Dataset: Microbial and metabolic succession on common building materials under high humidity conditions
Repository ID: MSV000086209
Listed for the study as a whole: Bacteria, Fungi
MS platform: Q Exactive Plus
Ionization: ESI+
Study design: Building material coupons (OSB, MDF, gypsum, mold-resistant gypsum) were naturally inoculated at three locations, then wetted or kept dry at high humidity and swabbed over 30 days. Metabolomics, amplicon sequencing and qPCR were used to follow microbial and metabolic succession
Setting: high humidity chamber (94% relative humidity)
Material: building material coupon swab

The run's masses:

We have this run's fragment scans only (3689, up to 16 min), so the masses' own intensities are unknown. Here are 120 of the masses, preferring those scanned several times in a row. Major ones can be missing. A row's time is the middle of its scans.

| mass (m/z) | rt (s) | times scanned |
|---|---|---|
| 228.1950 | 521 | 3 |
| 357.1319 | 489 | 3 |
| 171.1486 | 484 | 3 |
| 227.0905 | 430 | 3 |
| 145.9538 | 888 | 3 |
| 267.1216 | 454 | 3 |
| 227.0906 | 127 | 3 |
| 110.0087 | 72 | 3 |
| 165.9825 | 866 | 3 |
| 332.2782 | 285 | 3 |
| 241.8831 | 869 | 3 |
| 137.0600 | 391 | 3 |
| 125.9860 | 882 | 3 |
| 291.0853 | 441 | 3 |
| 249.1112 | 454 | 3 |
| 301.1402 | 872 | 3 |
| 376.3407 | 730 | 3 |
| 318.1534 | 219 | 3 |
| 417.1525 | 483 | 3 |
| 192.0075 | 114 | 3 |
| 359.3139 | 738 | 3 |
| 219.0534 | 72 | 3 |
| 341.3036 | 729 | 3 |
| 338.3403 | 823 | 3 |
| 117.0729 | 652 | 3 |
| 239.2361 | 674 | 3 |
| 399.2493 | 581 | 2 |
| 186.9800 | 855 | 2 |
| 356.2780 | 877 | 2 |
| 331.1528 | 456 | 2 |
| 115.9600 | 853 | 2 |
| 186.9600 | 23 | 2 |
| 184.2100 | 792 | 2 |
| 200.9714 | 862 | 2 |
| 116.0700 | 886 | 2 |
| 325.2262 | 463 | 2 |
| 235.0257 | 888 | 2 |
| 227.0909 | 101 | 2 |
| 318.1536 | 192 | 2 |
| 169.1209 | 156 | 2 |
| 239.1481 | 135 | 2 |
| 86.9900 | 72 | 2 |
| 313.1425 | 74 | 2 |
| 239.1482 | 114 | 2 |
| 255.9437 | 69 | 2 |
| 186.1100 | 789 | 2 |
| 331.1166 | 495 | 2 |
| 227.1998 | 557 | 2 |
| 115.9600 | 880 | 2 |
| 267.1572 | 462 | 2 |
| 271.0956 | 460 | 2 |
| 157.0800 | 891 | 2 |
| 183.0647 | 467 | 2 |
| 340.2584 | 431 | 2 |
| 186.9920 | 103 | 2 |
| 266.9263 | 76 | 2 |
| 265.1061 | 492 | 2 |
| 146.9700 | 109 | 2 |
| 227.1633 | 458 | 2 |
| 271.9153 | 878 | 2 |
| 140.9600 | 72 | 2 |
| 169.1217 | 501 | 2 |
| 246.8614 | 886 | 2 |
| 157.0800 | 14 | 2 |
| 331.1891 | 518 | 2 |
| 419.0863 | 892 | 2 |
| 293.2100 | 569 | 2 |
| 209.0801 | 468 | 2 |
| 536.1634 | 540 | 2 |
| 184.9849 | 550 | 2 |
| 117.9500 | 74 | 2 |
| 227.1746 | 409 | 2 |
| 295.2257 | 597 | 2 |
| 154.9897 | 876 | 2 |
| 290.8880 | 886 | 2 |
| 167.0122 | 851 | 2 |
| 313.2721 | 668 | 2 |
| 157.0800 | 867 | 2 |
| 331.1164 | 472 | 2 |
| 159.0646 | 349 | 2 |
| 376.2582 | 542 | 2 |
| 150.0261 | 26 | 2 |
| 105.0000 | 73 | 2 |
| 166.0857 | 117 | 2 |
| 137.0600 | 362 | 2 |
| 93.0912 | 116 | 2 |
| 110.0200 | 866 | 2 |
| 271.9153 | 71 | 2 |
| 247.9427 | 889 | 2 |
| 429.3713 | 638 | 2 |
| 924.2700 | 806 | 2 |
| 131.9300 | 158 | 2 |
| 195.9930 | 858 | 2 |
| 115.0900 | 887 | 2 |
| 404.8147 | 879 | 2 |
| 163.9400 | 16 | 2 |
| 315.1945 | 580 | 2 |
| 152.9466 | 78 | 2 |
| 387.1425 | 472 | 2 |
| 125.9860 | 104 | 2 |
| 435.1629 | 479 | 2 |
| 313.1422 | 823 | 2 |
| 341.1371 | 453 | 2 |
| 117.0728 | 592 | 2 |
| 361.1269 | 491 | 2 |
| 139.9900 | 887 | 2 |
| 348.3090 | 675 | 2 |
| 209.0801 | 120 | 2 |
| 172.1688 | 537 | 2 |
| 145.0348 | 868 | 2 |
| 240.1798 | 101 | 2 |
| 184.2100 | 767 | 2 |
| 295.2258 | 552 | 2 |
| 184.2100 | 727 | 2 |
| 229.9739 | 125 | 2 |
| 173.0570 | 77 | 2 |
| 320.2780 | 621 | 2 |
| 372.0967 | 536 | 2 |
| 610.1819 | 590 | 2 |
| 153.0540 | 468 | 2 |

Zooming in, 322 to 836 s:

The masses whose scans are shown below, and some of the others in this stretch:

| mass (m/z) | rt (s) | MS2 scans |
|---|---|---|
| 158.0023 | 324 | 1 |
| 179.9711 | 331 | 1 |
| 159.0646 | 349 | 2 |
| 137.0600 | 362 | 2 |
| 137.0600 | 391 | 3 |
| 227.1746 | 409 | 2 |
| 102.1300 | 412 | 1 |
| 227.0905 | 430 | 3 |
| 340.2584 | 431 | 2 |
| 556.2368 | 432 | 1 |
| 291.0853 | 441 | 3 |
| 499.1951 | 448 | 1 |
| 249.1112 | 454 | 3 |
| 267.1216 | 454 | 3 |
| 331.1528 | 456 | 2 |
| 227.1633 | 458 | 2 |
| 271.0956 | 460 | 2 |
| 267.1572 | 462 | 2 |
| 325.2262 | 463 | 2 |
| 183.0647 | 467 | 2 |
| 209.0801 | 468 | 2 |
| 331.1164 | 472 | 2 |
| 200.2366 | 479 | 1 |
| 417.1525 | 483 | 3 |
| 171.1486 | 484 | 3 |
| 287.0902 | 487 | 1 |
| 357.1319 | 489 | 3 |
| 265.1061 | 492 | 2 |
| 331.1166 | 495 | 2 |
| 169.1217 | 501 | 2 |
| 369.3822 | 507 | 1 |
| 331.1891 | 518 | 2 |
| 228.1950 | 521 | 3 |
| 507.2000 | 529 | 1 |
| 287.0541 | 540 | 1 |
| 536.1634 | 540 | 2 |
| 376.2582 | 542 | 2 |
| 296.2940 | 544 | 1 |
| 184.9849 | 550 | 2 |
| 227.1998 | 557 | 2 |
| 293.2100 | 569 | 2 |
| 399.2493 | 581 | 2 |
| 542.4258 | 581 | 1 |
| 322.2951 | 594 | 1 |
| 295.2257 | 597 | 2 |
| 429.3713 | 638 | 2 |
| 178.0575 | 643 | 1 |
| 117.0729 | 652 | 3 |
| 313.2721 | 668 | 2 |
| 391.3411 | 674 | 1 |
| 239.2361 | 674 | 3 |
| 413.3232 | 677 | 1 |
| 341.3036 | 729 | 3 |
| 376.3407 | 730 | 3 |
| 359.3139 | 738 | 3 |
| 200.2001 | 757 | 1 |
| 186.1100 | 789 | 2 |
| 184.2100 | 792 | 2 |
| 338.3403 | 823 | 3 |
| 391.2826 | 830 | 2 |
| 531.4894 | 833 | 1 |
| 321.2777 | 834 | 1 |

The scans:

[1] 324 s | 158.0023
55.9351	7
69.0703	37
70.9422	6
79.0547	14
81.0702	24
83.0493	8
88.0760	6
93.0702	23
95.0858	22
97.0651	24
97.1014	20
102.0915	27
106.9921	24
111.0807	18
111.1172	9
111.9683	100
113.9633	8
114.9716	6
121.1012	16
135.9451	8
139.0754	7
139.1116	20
No formula scored well. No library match.

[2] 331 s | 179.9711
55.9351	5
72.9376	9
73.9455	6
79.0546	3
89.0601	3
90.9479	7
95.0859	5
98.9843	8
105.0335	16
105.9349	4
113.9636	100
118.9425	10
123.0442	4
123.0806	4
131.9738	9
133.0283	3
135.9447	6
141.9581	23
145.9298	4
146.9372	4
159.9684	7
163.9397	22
Reads as inorganic or metal-containing ion.

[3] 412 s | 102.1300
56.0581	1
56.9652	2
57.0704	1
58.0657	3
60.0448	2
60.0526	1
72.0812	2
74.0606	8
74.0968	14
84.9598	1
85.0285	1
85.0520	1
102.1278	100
Likely formula C6H15N ([M+H]+, ion C6H16N+).
Peaks: 57.0704 C4H9+ loss of C2H7N; 58.0657 C3H8N+ loss of C3H8; 72.0812 C4H10N+ loss of C2H6; 74.0968 C4H12N+ loss of C2H4; 102.1278 C6H16N+ precursor
Chance of each structure for C6H15N [M+H]+: Triethylamine, CCN(CC)CC 14%; hexylamine, CCCCCCN 9%; methanidyl(pentan-2-yl)azanium, [CH2-][NH2+]C(C)CCC 6%; not listed 71%

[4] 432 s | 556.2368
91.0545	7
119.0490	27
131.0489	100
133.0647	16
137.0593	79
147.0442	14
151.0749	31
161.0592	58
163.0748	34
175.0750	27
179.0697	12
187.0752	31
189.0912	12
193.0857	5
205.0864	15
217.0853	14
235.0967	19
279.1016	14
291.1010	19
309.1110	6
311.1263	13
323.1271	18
[M+NH4]+ of C26H34O12; a weak lead is COc1cc(C(OC2OC(CO)C(O)C(O)C2O)C(CO)Oc2ccc(C=CCO)cc2OC)ccc1O or something close to it.
Peaks: 91.0545 C7H7+; 119.0490 C8H7O+; 131.0489 C9H7O+; 133.0647 C9H9O+; 137.0593 C8H9O2+; 147.0442 C9H7O2+; 151.0749 C9H11O2+; 161.0592 C10H9O2+; 163.0748 C10H11O2+; 175.0750 C11H11O2+; 179.0697 C10H11O3+; 187.0752 C12H11O2+; 189.0912 C12H13O2+; 193.0857 C11H13O3+; 205.0864 C12H13O3+; 217.0853 C13H13O3+; 235.0967 C13H15O4+; 279.1016 C18H15O3+; 291.1010 C19H15O3+

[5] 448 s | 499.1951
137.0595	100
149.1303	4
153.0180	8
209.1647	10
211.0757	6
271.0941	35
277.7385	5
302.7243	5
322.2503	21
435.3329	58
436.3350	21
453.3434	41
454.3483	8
Best ion formula, uncertain: C25H32NaO9+. This ion alone may not settle the call. Much of the strong signal is not assigned to this ion.

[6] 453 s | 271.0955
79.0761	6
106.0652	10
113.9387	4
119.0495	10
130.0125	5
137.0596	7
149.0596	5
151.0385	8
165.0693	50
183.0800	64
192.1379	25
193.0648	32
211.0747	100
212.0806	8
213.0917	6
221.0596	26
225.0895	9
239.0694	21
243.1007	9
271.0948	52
[M+H]+ of C16H14O4; a weak lead is COc1cc(C=Cc2ccc(O)c(C=O)c2)ccc1O or something close to it.
Peaks: 119.0495 C8H7O+; 137.0596 C8H9O2+; 149.0596 C9H9O2+; 151.0385 C8H7O3+; 165.0693 C13H9+; 183.0800 C13H11O+ loss of C3H4O3; 193.0648 C14H9O+ loss of C2H6O3; 211.0747 C14H11O2+ loss of C2H4O2; 213.0917 C14H13O2+ loss of C2H2O2; 221.0596 C15H9O2+; 225.0895 C15H13O2+ loss of CH2O2; 239.0694 C15H11O3+ loss of CH4O; 243.1007 C15H15O3+ loss of CO; 271.0948 C16H15O4+ precursor
Chance of each structure for C16H14O4 [M+H]+: COc1cc(C=Cc2ccc(O)c(C=O)c2)ccc1O 34%; COc1cc(C=Cc2ccc(O)cc2)cc(C=O)c1O (in silico) 3%; not listed 63%

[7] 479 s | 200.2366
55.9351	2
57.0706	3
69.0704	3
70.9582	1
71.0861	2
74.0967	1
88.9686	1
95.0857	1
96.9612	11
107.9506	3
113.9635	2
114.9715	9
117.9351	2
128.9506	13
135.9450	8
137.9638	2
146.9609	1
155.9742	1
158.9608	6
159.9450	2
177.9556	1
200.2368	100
Best ion formula, uncertain: C13H30N+. This spectrum alone may not be enough to confirm it.

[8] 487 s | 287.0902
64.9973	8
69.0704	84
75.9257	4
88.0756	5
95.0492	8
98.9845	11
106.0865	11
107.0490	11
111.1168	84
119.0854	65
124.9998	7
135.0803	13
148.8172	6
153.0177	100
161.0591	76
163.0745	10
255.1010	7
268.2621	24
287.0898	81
Likely isosakuranetin, COc1ccc(C2CC(=O)c3c(O)cc(O)cc3O2)cc1 (C16H14O5, [M+H]+).
Peaks: 69.0704 C5H9+; 95.0492 C6H7O+; 107.0490 C7H7O+ (piece *c1ccc(OC)cc1); 119.0854 C9H11+; 135.0803 C9H11O+; 153.0177 C7H5O4+; 161.0591 C10H9O2+; 163.0745 C10H11O2+; 287.0898 C16H15O5+ precursor
Chance of each structure for C16H14O5 [M+H]+: isosakuranetin, COc1ccc(C2CC(=O)c3c(O)cc(O)cc3O2)cc1 87%; not listed 13%

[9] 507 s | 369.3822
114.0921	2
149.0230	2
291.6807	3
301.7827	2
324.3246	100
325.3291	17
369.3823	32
Likely formula C23H48N2O ([M+H]+, ion C23H49N2O+).
Peaks: 324.3246 C21H42NO+ loss of C2H7N; 369.3823 C23H49N2O+ precursor
Chance of each structure for C23H48N2O [M+H]+: Stearamidopropyl dimethylamine, CCCCCCCCCCCCCCCCCC(=O)NCCCN(C)C 49%; N-[3-(dimethylamino)propyl]-16-methylheptadecanamide, CC(C)CCCCCCCCCCCCCCC(=O)NCCCN(C)C 17%; N-[1-(dimethylamino)propan-2-yl]octadecanamide, CCCCCCCCCCCCCCCCCC(=O)NC(C)CN(C)C 8%; not listed 26%

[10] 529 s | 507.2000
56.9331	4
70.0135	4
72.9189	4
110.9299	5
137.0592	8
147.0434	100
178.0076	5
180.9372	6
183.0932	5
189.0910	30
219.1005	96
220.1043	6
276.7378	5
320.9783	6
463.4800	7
[M+H]+ of C29H30O8; a weak lead is Lariciresinol p-coumarate, COc1cc(CC2COC(c3ccc(O)c(OC)c3)C2COC(=O)C=Cc2ccc(O)cc2)ccc1O or something close to it.
Peaks: 137.0592 C8H9O2+; 147.0434 C9H7O2+; 189.0910 C12H13O2+; 219.1005 C13H15O3+
Chance of each structure for C29H30O8 [M+H]+: Lariciresinol p-coumarate, COc1cc(CC2COC(c3ccc(O)c(OC)c3)C2COC(=O)C=Cc2ccc(O)cc2)ccc1O 20%; COc1cc(C2c3cc(O)c(OC)cc3CC(CO)C2COC(=O)C=Cc2ccc(O)cc2)ccc1O 5%; COc1cc(C2c3cc(O)c(OC)cc3CC(COC(=O)C=Cc3ccc(O)cc3)C2CO)ccc1O (in silico) 3%; not listed 72%

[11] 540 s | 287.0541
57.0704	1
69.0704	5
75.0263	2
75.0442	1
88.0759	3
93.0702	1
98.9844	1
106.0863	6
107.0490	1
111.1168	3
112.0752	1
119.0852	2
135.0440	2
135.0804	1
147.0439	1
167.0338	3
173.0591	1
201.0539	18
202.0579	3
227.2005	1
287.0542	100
Best ion formula, uncertain: C15H11O6+.

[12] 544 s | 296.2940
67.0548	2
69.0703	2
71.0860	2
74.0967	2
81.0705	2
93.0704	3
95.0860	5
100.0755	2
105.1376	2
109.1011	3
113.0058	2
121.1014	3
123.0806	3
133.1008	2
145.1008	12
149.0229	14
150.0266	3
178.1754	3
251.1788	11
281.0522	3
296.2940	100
Best ion formula, uncertain: C19H38NO+. This spectrum alone may not be enough to confirm it.

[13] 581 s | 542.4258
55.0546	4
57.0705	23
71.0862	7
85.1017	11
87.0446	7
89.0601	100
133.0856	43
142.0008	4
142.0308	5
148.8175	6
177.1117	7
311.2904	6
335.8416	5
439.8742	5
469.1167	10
[M+NH4]+ of C27H56O9; a weak lead is CCCCCCCCCCCOCCOCCOCCOCCOCCOCCOCCOCCO or something close to it.
Peaks: 57.0705 C4H9+; 71.0862 C5H11+; 85.1017 C6H13+; 87.0446 C4H7O2+; 89.0601 C4H9O2+; 133.0856 C6H13O3+; 177.1117 C8H17O4+

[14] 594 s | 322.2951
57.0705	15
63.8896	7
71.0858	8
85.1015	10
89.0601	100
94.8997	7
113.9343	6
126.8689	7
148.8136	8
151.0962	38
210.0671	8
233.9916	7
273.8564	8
[M+NH4]+ of C17H36O4; a weak lead is 2-[2-(2-undecoxyethoxy)ethoxy]ethanol, CCCCCCCCCCCOCCOCCOCCO or something close to it.
Peaks: 57.0705 C4H9+; 71.0858 C5H11+; 85.1015 C6H13+; 151.0962 C6H15O4+

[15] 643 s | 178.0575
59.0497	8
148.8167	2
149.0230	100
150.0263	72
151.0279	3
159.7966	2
Neutral losses: C2H4 to 150.0263. By mass alone: 59.0497 C3H7O+. No formula scored well. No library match.

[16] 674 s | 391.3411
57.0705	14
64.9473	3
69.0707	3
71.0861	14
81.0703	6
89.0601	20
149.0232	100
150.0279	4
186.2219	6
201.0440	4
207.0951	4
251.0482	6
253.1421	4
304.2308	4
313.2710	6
Best ion formula, uncertain: C22H47O5+.

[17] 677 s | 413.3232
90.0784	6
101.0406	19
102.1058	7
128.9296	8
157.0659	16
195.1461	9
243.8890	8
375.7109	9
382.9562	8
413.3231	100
Best ion formula, uncertain: C22H46NaO5+. This ion alone may not settle the call.

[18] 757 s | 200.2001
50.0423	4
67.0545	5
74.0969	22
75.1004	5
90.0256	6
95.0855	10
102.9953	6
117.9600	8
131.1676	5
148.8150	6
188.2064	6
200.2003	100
Likely formula C12H25NO ([M+H]+, ion C12H26NO+).

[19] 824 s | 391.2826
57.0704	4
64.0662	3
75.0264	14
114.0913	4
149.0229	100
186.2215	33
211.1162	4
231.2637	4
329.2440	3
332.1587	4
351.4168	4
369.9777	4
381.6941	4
[M+H]+ of C24H38O4; a weak lead is Dioctyl Phthalate, CCCCCCCCOC(=O)c1ccccc1C(=O)OCCCCCCCC or something close to it.
Peaks: 57.0704 C4H9+; 149.0229 C8H5O3+
Chance of each structure for C24H38O4 [M+H]+: Dioctyl Phthalate, CCCCCCCCOC(=O)c1ccccc1C(=O)OCCCCCCCC 9%; Di-n-2-propylpentylphthalate, CCCC(CCC)COC(=O)c1ccccc1C(=O)OCC(CCC)CCC 5%; not listed 86%

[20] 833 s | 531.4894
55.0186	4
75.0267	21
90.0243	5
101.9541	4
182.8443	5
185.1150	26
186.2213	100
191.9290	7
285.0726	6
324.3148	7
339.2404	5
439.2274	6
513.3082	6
Candidate ion formulas, none certain: C34H63N2O2+ 0.08. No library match.

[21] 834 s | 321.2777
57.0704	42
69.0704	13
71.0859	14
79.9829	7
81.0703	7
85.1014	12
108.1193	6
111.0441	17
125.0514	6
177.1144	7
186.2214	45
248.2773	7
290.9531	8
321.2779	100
Likely formula C21H36O2 ([M+H]+, ion C21H37O2+).
Peaks: 57.0704 C4H9+; 69.0704 C5H9+; 71.0859 C5H11+; 81.0703 C6H9+; 85.1014 C6H13+; 111.0441 C6H7O2+; 321.2779 C21H37O2+ precursor
Chance of each structure for C21H36O2 [M+H]+: Adipostatin A, CCCCCCCCCCCCCCCc1cc(O)cc(O)c1 15%; 4-pentadecoxyphenol, CCCCCCCCCCCCCCCOc1ccc(O)cc1 6%; 2-decoxy-4-pentylphenol, CCCCCCCCCCOc1cc(CCCCC)ccc1O 4%; not listed 75%

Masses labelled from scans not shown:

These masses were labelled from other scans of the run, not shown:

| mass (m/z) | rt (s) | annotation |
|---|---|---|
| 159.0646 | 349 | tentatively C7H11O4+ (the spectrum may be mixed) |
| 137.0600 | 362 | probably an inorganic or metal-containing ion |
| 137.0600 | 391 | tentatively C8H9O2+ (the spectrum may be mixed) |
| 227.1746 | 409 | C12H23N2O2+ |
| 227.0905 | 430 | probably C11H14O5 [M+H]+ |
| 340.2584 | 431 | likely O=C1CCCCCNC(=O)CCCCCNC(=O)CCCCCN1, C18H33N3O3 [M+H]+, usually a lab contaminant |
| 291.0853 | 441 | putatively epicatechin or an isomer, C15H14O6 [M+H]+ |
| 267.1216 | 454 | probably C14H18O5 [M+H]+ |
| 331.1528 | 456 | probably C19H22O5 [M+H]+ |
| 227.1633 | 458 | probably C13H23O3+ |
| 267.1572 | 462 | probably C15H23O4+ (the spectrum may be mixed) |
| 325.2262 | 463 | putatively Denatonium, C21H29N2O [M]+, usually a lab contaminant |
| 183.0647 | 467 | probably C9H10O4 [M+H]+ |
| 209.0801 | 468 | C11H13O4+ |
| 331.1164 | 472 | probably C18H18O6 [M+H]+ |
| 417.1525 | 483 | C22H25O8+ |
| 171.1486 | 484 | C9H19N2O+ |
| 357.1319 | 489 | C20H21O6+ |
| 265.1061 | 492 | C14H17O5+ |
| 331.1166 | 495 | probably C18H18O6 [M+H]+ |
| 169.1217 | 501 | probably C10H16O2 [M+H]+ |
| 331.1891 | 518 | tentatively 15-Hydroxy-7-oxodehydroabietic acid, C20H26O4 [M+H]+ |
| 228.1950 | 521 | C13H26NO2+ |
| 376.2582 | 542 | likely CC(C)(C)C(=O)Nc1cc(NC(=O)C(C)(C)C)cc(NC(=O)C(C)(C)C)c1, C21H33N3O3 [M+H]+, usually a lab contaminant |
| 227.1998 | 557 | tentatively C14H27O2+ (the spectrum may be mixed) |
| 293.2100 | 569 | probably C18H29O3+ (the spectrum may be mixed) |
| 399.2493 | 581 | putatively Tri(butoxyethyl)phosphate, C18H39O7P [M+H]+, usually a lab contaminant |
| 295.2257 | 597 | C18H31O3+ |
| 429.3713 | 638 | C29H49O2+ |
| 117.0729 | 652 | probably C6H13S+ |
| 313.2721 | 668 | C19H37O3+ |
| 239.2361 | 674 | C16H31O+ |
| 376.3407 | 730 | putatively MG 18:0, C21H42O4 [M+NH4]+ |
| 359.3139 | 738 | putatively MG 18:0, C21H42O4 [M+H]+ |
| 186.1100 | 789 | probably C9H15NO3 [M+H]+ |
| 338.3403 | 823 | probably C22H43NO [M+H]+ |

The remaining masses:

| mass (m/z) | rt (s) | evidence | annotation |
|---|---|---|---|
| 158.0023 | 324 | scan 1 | unknown |
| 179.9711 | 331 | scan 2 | probably an inorganic or metal-containing ion |
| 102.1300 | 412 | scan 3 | probably C6H15N [M+H]+ |
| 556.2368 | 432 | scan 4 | tentatively COc1cc(C(OC2OC(CO)C(O)C(O)C2O)C(CO)Oc2ccc(C=CCO)cc2OC)ccc1O or an isomer, C26H34O12 [M+NH4]+ |
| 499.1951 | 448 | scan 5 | tentatively C25H32NaO9+ (the spectrum may be mixed) |
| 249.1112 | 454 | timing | probably [M+H-H2O]+ of the molecule that gives 267.1216 (C14H18O5) |
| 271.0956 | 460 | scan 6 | tentatively COc1cc(C=Cc2ccc(O)c(C=O)c2)ccc1O or an isomer, C16H14O4 [M+H]+ |
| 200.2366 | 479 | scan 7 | tentatively C13H30N+ |
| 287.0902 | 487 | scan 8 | likely isosakuranetin, C16H14O5 [M+H]+ |
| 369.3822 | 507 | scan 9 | probably C23H48N2O [M+H]+ |
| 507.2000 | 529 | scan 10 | tentatively Lariciresinol p-coumarate or an isomer, C29H30O8 [M+H]+ |
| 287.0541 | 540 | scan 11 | tentatively C15H11O6+ |
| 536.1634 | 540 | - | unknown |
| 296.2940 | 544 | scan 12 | tentatively C19H38NO+ |
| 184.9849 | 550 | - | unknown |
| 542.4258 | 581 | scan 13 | tentatively CCCCCCCCCCCOCCOCCOCCOCCOCCOCCOCCOCCO or an isomer, C27H56O9 [M+NH4]+, usually a lab contaminant |
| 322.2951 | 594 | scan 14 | tentatively 2-[2-(2-undecoxyethoxy)ethoxy]ethanol or an isomer, C17H36O4 [M+NH4]+, usually a lab contaminant |
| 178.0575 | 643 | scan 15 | unknown |
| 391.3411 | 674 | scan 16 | tentatively C22H47O5+ |
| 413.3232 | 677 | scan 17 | tentatively C22H46NaO5+ |
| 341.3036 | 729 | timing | probably [M+H-H2O]+ of the molecule that gives 376.3407 (putatively MG 18:0) |
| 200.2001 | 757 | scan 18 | probably C12H25NO [M+H]+ |
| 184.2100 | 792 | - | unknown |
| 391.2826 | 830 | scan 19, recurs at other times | tentatively Dioctyl Phthalate or an isomer, C24H38O4 [M+H]+, usually a lab contaminant (perhaps background, or a peak's tail) |
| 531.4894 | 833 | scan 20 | unknown |
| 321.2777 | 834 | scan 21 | probably C21H36O2 [M+H]+ |

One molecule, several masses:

- At 454 s, 2 masses probably come from one molecule, C14H18O5: 267.1216 [M+H]+ and 249.1112 [M+H-H2O]+.
- At 730 s, 2 masses probably come from one molecule, putatively MG 18:0 (C21H42O4): 376.3407 [M+NH4]+ and 341.3036 [M+H-H2O]+.